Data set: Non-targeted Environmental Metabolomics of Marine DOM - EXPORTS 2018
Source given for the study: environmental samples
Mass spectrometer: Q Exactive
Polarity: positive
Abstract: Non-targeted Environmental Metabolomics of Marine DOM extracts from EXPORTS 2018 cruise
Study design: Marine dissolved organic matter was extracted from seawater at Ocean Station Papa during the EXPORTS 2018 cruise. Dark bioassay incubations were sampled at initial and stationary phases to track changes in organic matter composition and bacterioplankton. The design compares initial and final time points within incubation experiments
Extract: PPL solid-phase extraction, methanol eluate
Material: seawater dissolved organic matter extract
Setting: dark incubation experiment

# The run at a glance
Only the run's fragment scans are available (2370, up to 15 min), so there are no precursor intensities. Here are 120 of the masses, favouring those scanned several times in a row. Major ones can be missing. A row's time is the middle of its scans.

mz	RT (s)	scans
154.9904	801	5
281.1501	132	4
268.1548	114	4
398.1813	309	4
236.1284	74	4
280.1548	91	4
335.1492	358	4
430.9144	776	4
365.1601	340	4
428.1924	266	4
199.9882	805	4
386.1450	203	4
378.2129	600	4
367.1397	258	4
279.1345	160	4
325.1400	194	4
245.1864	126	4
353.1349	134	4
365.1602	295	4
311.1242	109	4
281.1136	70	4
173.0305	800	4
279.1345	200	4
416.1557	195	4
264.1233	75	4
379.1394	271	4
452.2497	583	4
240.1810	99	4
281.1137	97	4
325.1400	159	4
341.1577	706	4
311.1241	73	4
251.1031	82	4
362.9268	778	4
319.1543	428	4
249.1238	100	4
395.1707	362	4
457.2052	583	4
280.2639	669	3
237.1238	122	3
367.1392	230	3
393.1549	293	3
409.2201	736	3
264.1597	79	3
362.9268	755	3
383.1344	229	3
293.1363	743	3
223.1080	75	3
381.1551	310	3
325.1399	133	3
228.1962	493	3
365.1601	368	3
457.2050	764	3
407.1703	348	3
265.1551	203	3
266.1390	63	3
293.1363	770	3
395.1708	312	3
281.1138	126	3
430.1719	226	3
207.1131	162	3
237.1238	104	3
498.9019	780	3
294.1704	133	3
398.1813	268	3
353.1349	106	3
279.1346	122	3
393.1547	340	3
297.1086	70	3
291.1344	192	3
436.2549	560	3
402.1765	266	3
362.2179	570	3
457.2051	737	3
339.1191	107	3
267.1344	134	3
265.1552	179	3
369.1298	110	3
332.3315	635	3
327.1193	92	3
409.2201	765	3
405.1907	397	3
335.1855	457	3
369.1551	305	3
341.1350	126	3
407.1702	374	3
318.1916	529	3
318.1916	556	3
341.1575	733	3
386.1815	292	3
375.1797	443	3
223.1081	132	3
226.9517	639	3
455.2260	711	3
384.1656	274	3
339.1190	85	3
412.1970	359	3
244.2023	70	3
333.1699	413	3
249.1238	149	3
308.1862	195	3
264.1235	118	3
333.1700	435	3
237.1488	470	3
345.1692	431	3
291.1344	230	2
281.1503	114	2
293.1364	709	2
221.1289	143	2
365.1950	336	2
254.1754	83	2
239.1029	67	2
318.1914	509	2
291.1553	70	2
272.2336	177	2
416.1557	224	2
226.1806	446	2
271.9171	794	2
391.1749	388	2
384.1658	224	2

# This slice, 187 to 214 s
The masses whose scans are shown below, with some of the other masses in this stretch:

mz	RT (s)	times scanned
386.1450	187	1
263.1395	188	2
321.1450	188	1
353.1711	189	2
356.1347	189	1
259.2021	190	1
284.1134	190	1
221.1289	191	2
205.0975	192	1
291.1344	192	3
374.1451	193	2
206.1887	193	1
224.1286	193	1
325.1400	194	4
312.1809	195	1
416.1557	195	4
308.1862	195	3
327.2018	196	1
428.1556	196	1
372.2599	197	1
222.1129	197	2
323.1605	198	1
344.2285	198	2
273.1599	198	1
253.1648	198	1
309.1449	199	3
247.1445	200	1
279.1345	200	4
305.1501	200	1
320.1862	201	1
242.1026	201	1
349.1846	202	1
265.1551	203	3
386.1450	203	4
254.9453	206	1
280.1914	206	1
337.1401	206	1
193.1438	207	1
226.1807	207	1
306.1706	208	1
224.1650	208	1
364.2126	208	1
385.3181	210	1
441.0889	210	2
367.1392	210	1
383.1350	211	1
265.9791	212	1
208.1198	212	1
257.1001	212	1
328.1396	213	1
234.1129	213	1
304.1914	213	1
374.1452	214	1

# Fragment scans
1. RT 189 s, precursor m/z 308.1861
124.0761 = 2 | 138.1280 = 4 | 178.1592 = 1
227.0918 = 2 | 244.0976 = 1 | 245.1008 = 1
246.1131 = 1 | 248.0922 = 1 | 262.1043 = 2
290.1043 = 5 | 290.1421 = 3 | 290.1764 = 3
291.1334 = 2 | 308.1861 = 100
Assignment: Tentative composition C17H26NO4+. This scan alone may not settle the call.

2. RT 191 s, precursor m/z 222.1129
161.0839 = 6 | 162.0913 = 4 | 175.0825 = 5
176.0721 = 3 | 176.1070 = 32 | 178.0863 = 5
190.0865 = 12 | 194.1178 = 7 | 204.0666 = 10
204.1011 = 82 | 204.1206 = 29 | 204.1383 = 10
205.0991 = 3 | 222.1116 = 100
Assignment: Tentative composition C12H16NO3+. The call may need more than this one scan.

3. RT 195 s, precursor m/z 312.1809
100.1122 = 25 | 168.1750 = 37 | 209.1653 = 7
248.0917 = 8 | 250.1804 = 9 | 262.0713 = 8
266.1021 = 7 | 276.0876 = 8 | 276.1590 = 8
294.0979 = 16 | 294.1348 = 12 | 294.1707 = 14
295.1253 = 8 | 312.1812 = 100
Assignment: Tentative composition C16H26NO5+. This scan alone may not settle the call.
Assigned peaks:
m/z 100.1122 C6H14N+
m/z 168.1750 C11H22N+
m/z 250.1804 C15H24NO2+ loss of CH2O3
m/z 276.1590 C16H22NO3+ loss of 2 H2O
m/z 294.1707 C16H24NO4+ loss of H2O
m/z 312.1812 C16H26NO5+ (precursor)

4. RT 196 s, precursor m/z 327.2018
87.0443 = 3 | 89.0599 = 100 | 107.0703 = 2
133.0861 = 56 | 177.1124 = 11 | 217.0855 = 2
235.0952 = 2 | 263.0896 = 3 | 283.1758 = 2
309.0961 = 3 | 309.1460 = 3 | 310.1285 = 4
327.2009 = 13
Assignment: Likely heptaethylene glycol, OCCOCCOCCOCCOCCOCCOCCO or a close isomer (C14H30O8, [M+H]+).
Assigned peaks:
m/z 89.0599 C4H9O2+
m/z 133.0861 C6H13O3+
m/z 177.1124 C8H17O4+
m/z 327.2009 C14H31O8+ (precursor)
Chance of each structure for C14H30O8 [M+H]+:
heptaethylene glycol, OCCOCCOCCOCCOCCOCCOCCO, p=0.14
something else, p=0.86

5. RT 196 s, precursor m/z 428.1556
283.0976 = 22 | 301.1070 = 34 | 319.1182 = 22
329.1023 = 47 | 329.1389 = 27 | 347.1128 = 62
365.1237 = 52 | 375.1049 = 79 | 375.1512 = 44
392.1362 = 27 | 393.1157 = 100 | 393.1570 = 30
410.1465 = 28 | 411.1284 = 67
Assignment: Likely formula C19H22O10 ([M+NH4]+, ion C19H26NO10+).
Assigned peaks:
m/z 283.0976 C17H15O4+
m/z 301.1070 C17H17O5+
m/z 319.1182 C17H19O6+
m/z 329.1023 C18H17O6+
m/z 347.1128 C18H19O7+
m/z 365.1237 C18H21O8+ loss of CH5NO2
m/z 411.1284 C19H23O10+ loss of NH3

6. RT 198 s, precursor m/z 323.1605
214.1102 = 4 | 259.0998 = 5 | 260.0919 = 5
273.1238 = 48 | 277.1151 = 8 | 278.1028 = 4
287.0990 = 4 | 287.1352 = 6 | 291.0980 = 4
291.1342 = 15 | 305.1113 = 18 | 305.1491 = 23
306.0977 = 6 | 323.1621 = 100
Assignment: Tentative composition C16H23N2O5+.
Assigned peaks:
m/z 260.0919 C14H14NO4+
m/z 273.1238 C15H17N2O3+
m/z 278.1028 C14H16NO5+ loss of C2H7N
m/z 291.1342 C15H19N2O4+ loss of CH4O
m/z 305.1491 C16H21N2O4+ loss of H2O
m/z 323.1621 C16H23N2O5+ (precursor)

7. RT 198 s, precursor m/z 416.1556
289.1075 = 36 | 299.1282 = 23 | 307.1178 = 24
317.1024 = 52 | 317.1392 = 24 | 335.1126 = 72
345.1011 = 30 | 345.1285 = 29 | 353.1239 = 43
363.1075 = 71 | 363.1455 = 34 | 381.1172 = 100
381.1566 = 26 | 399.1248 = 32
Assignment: Likely formula C18H22O10 ([M+NH4]+, ion C18H26NO10+).
Assigned peaks:
m/z 289.1075 C16H17O5+
m/z 307.1178 C16H19O6+
m/z 317.1024 C17H17O6+
m/z 335.1126 C17H19O7+
m/z 353.1239 C17H21O8+ loss of CH5NO2
m/z 363.1075 C18H19O8+ loss of 2 H2O + NH3

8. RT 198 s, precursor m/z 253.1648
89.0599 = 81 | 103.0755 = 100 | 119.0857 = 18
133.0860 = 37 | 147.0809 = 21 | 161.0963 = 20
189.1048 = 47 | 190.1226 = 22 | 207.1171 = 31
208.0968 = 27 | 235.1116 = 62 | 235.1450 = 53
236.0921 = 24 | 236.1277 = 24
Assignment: Small ions: 133.0860 C6H13O3+, 103.0755 C5H11O2+, 89.0599 C4H9O2+.

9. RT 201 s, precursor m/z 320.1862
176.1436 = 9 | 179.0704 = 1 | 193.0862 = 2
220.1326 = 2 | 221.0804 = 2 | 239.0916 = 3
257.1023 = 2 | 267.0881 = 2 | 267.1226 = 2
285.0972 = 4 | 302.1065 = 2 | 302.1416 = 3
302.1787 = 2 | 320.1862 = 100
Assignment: Tentative composition C18H26NO4+. This scan alone may not settle the call.
Assigned peaks:
m/z 176.1436 C12H18N+
m/z 179.0704 C10H11O3+
m/z 193.0862 C11H13O3+
m/z 220.1326 C13H18NO2+
m/z 221.0804 C12H13O4+ loss of C6H13N
m/z 320.1862 C18H26NO4+ (precursor)

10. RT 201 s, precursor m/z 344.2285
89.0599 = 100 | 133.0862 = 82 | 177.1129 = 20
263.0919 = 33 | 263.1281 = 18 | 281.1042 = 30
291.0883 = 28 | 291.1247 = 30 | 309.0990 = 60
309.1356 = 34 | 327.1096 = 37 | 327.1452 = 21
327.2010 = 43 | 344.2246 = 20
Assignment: Comes out with scan 4, and the two masses fit one molecule, C14H30O8, as [M+H]+ there and [M+NH4]+ here. Likely heptaethylene glycol, OCCOCCOCCOCCOCCOCCOCCO or a close isomer (C14H30O8, [M+NH4]+).

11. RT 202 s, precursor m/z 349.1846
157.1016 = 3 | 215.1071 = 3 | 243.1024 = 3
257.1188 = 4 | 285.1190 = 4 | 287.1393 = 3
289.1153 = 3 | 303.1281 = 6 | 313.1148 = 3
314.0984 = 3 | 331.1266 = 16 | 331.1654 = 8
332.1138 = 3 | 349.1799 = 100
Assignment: Small ions: 157.1016 C12H13+.

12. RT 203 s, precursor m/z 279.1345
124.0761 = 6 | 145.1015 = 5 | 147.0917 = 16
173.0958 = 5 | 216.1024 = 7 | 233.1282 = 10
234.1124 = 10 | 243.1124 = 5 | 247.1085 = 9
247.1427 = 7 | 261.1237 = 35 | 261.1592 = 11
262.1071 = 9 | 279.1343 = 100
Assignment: Tentative composition C14H19N2O4+.
Assigned peaks:
m/z 124.0761 C7H10NO+
m/z 145.1015 C11H13+
m/z 147.0917 C9H11N2+
m/z 173.0958 C12H13O+
m/z 216.1024 C13H14NO2+ loss of CH5NO2
m/z 233.1282 C13H17N2O2+ loss of CH2O2
m/z 234.1124 C13H16NO3+ loss of CH3NO
m/z 243.1124 C14H15N2O2+ loss of 2 H2O
m/z 247.1085 C13H15N2O3+ loss of CH4O
m/z 261.1237 C14H17N2O3+ loss of H2O
m/z 262.1071 C14H16NO4+ loss of NH3
m/z 279.1343 C14H19N2O4+ (precursor)

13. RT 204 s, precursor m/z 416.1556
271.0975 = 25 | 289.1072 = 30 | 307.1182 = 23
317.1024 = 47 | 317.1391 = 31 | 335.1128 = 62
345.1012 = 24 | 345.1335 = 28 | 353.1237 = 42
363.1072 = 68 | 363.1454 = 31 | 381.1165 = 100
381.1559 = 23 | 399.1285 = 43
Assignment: Likely formula C18H22O10 ([M+NH4]+, ion C18H26NO10+).
Assigned peaks:
m/z 271.0975 C16H15O4+
m/z 289.1072 C16H17O5+
m/z 307.1182 C16H19O6+
m/z 317.1024 C17H17O6+
m/z 335.1128 C17H19O7+
m/z 353.1237 C17H21O8+ loss of CH5NO2
m/z 363.1072 C18H19O8+ loss of 2 H2O + NH3
m/z 399.1285 C18H23O10+ loss of NH3

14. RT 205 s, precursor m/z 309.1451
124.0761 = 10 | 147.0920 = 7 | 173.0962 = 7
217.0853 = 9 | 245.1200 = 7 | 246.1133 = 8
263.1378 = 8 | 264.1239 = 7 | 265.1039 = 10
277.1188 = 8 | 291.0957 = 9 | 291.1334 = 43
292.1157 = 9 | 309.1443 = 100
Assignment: Likely formula C15H20N2O5 ([M+H]+, ion C15H21N2O5+).
Assigned peaks:
m/z 124.0761 C7H10NO+
m/z 147.0920 C9H11N2+
m/z 173.0962 C12H13O+
m/z 217.0853 C13H13O3+ loss of C2H8N2O2
m/z 246.1133 C14H16NO3+ loss of CH5NO2
m/z 264.1239 C14H18NO4+ loss of CH3NO
m/z 277.1188 C14H17N2O4+ loss of CH4O
m/z 291.1334 C15H19N2O4+ loss of H2O
m/z 309.1443 C15H21N2O5+ (precursor)

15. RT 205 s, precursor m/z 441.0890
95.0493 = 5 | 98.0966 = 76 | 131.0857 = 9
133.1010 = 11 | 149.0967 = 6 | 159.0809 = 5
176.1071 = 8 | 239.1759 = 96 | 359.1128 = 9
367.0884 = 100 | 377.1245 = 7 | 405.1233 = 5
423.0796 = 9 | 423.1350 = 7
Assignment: Neutral losses: C2H2O3 to 367.0884. Small ions: 149.0967 C10H13O+, 133.1010 C10H13+, 131.0857 C10H11+, 98.0966 C6H12N+.

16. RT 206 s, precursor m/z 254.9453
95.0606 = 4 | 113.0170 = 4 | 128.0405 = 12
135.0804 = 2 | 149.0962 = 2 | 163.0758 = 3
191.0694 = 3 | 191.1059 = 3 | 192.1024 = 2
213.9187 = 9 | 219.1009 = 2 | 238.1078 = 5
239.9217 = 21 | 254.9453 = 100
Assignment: No confident match or formula.

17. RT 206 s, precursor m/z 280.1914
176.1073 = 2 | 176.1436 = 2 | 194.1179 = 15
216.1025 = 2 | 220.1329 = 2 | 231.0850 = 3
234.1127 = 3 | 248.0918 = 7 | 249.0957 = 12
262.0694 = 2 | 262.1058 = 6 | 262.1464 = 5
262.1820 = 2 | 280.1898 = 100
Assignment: Tentative composition C16H26NO3+.

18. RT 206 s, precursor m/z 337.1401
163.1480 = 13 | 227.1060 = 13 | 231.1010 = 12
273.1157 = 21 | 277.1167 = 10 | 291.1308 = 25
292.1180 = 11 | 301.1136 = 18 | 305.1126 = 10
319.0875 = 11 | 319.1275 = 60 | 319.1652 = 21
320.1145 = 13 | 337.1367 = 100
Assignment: Neutral losses: NH3 to 320.1145, CH3NO to 292.1180. Small ions: 163.1480 C12H19+.

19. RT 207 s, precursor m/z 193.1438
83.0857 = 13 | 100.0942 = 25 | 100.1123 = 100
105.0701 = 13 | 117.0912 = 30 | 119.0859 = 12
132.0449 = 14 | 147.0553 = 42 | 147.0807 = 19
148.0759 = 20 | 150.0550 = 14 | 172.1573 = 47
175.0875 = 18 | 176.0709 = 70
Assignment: Small ions: 117.0912 C6H13O2+, 100.1123 C6H14N+.

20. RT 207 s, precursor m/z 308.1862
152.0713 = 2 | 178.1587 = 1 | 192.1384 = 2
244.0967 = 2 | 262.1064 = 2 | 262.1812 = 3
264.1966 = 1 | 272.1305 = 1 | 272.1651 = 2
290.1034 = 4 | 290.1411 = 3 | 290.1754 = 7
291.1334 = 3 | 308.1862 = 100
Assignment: Likely formula C17H25NO4 ([M+H]+, ion C17H26NO4+). This scan alone may not settle the call.
Assigned peaks:
m/z 152.0713 C8H10NO2+
m/z 178.1587 C12H20N+
m/z 192.1384 C12H18NO+
m/z 262.1812 C16H24NO2+ loss of CH2O2
m/z 264.1966 C16H26NO2+ loss of CO2
m/z 272.1651 C17H22NO2+ loss of 2 H2O
m/z 290.1754 C17H24NO3+ loss of H2O
m/z 308.1862 C17H26NO4+ (precursor)

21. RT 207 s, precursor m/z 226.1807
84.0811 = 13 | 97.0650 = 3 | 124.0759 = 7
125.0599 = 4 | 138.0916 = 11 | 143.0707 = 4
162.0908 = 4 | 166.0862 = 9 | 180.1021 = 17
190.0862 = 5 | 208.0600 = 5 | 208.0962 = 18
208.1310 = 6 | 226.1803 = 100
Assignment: Tentative composition C13H24NO2+. The call may need more than this one scan.

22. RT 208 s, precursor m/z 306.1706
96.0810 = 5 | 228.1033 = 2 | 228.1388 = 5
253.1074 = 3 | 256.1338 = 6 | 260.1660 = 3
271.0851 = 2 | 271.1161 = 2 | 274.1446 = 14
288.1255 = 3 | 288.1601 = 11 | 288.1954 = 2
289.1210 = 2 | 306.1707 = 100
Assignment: Likely formula C17H23NO4 ([M+H]+, ion C17H24NO4+).
Assigned peaks:
m/z 96.0810 C6H10N+
m/z 228.1388 C15H18NO+ loss of C2H6O3
m/z 256.1338 C16H18NO2+
m/z 274.1446 C16H20NO3+ loss of CH4O
m/z 288.1601 C17H22NO3+ loss of H2O
m/z 306.1707 C17H24NO4+ (precursor)

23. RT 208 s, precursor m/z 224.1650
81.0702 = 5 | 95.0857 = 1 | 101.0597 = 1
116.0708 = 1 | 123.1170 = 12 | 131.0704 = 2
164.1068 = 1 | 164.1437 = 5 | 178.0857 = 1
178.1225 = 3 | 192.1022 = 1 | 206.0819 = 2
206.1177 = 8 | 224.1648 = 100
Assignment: Tentative composition C13H22NO2+.
Assigned peaks:
m/z 81.0702 C6H9+
m/z 95.0857 C7H11+
m/z 101.0597 C5H9O2+
m/z 116.0708 C5H10NO2+
m/z 123.1170 C9H15+
m/z 164.1068 C10H14NO+ loss of C3H8O
m/z 164.1437 C11H18N+ loss of C2H4O2
m/z 178.1225 C11H16NO+ loss of C2H6O
m/z 224.1648 C13H22NO2+ (precursor)

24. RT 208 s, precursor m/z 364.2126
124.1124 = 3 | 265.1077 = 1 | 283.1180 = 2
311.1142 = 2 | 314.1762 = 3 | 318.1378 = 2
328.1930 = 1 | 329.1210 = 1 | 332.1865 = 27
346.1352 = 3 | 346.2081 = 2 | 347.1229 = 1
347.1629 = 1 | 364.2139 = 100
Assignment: Likely formula C20H29NO5 ([M+H]+, ion C20H30NO5+).
Assigned peaks:
m/z 124.1124 C8H14N+
m/z 265.1077 C14H17O5+ loss of C6H13N
m/z 314.1762 C19H24NO3+
m/z 332.1865 C19H26NO4+ loss of CH4O
m/z 364.2139 C20H30NO5+ (precursor)

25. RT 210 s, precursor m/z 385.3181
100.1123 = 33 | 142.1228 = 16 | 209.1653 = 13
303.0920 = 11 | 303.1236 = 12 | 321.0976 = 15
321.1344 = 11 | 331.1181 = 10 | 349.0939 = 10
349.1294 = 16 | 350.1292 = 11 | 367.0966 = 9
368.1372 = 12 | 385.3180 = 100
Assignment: The ion is C20H41N4O3+. This scan alone may not settle the call.

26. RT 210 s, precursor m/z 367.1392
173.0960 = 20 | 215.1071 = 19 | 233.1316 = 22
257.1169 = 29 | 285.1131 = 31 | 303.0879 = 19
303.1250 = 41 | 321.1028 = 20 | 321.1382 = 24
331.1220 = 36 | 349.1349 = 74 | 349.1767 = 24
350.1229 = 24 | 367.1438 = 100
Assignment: Likely formula C18H22O8 ([M+H]+, ion C18H23O8+). This scan alone may not settle the call.
Assigned peaks:
m/z 173.0960 C12H13O+
m/z 215.1071 C14H15O2+
m/z 257.1169 C16H17O3+
m/z 285.1131 C17H17O4+

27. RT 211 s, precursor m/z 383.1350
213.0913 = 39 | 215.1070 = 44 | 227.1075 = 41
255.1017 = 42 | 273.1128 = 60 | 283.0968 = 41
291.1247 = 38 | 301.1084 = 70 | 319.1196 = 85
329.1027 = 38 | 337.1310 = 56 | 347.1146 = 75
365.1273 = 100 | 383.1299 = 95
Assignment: Neutral losses: 2 H2O to 347.1146, 3 H2O to 329.1027, CH2O2 + H2O to 319.1196.

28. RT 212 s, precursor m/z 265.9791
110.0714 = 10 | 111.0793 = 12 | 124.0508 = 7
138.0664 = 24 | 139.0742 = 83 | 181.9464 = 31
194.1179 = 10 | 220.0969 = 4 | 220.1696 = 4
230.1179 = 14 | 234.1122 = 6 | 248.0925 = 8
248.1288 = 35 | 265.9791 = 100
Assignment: Not annotated.

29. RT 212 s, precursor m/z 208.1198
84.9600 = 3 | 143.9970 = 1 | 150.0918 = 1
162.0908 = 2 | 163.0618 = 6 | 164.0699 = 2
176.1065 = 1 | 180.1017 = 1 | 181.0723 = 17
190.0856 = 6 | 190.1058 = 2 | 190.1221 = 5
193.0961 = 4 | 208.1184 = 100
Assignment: Tentative composition C9H14N5O+. The call may need more than this one scan.

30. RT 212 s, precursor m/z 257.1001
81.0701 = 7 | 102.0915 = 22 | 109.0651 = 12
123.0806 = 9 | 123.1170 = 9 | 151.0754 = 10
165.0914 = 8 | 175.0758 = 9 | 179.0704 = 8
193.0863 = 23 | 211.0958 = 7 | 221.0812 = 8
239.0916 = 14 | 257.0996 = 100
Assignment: Small ions: 102.0915 C5H12NO+, 81.0701 C6H9+.

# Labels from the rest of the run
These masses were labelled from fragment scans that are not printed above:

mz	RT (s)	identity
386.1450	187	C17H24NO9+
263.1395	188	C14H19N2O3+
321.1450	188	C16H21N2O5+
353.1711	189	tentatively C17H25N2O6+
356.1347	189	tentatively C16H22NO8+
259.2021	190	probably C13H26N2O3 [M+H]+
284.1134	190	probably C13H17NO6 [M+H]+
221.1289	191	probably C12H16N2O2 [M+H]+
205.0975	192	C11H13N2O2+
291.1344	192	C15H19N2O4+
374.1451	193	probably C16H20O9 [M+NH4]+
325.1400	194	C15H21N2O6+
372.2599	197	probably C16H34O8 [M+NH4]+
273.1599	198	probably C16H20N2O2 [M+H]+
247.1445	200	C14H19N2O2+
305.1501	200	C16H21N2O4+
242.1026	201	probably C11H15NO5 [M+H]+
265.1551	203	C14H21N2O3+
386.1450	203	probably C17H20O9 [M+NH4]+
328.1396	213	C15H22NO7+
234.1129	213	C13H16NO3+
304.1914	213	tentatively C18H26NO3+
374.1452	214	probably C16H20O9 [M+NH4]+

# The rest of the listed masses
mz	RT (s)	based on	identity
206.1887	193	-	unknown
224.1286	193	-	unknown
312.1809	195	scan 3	tentatively C16H26NO5+
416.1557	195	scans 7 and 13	probably C18H22O10 [M+NH4]+
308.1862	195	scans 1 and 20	probably C17H25NO4 [M+H]+
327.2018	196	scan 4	likely heptaethylene glycol or an isomer, C14H30O8 [M+H]+, usually a lab contaminant
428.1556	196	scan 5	probably C19H22O10 [M+NH4]+
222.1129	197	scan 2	tentatively C12H16NO3+
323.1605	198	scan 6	tentatively C16H23N2O5+
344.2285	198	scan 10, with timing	probably [M+NH4]+ of the molecule that gives 327.2018 (likely heptaethylene glycol or an isomer), usually a lab contaminant
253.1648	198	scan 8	unknown
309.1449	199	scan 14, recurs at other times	probably C15H20N2O5 [M+H]+ (perhaps background, or a peak's tail)
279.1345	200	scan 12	tentatively C14H19N2O4+
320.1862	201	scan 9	tentatively C18H26NO4+
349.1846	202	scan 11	unknown
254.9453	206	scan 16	unknown
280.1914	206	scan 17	tentatively C16H26NO3+
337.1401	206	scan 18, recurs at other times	unknown (perhaps background, or a peak's tail)
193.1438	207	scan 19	unknown
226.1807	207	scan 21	tentatively C13H24NO2+
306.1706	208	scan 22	probably C17H23NO4 [M+H]+
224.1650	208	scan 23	tentatively C13H22NO2+
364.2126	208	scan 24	probably C20H29NO5 [M+H]+
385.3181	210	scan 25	probably C20H41N4O3+
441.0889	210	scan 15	unknown
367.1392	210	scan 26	probably C18H22O8 [M+H]+
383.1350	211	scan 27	unknown
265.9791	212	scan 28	unknown
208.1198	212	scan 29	tentatively C9H14N5O+
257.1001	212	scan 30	unknown

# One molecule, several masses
- At 196 s, 2 masses probably come from one molecule, likely heptaethylene glycol or an isomer (C14H30O8), usually a lab contaminant: 327.2018 [M+H]+ and 344.2285 [M+NH4]+.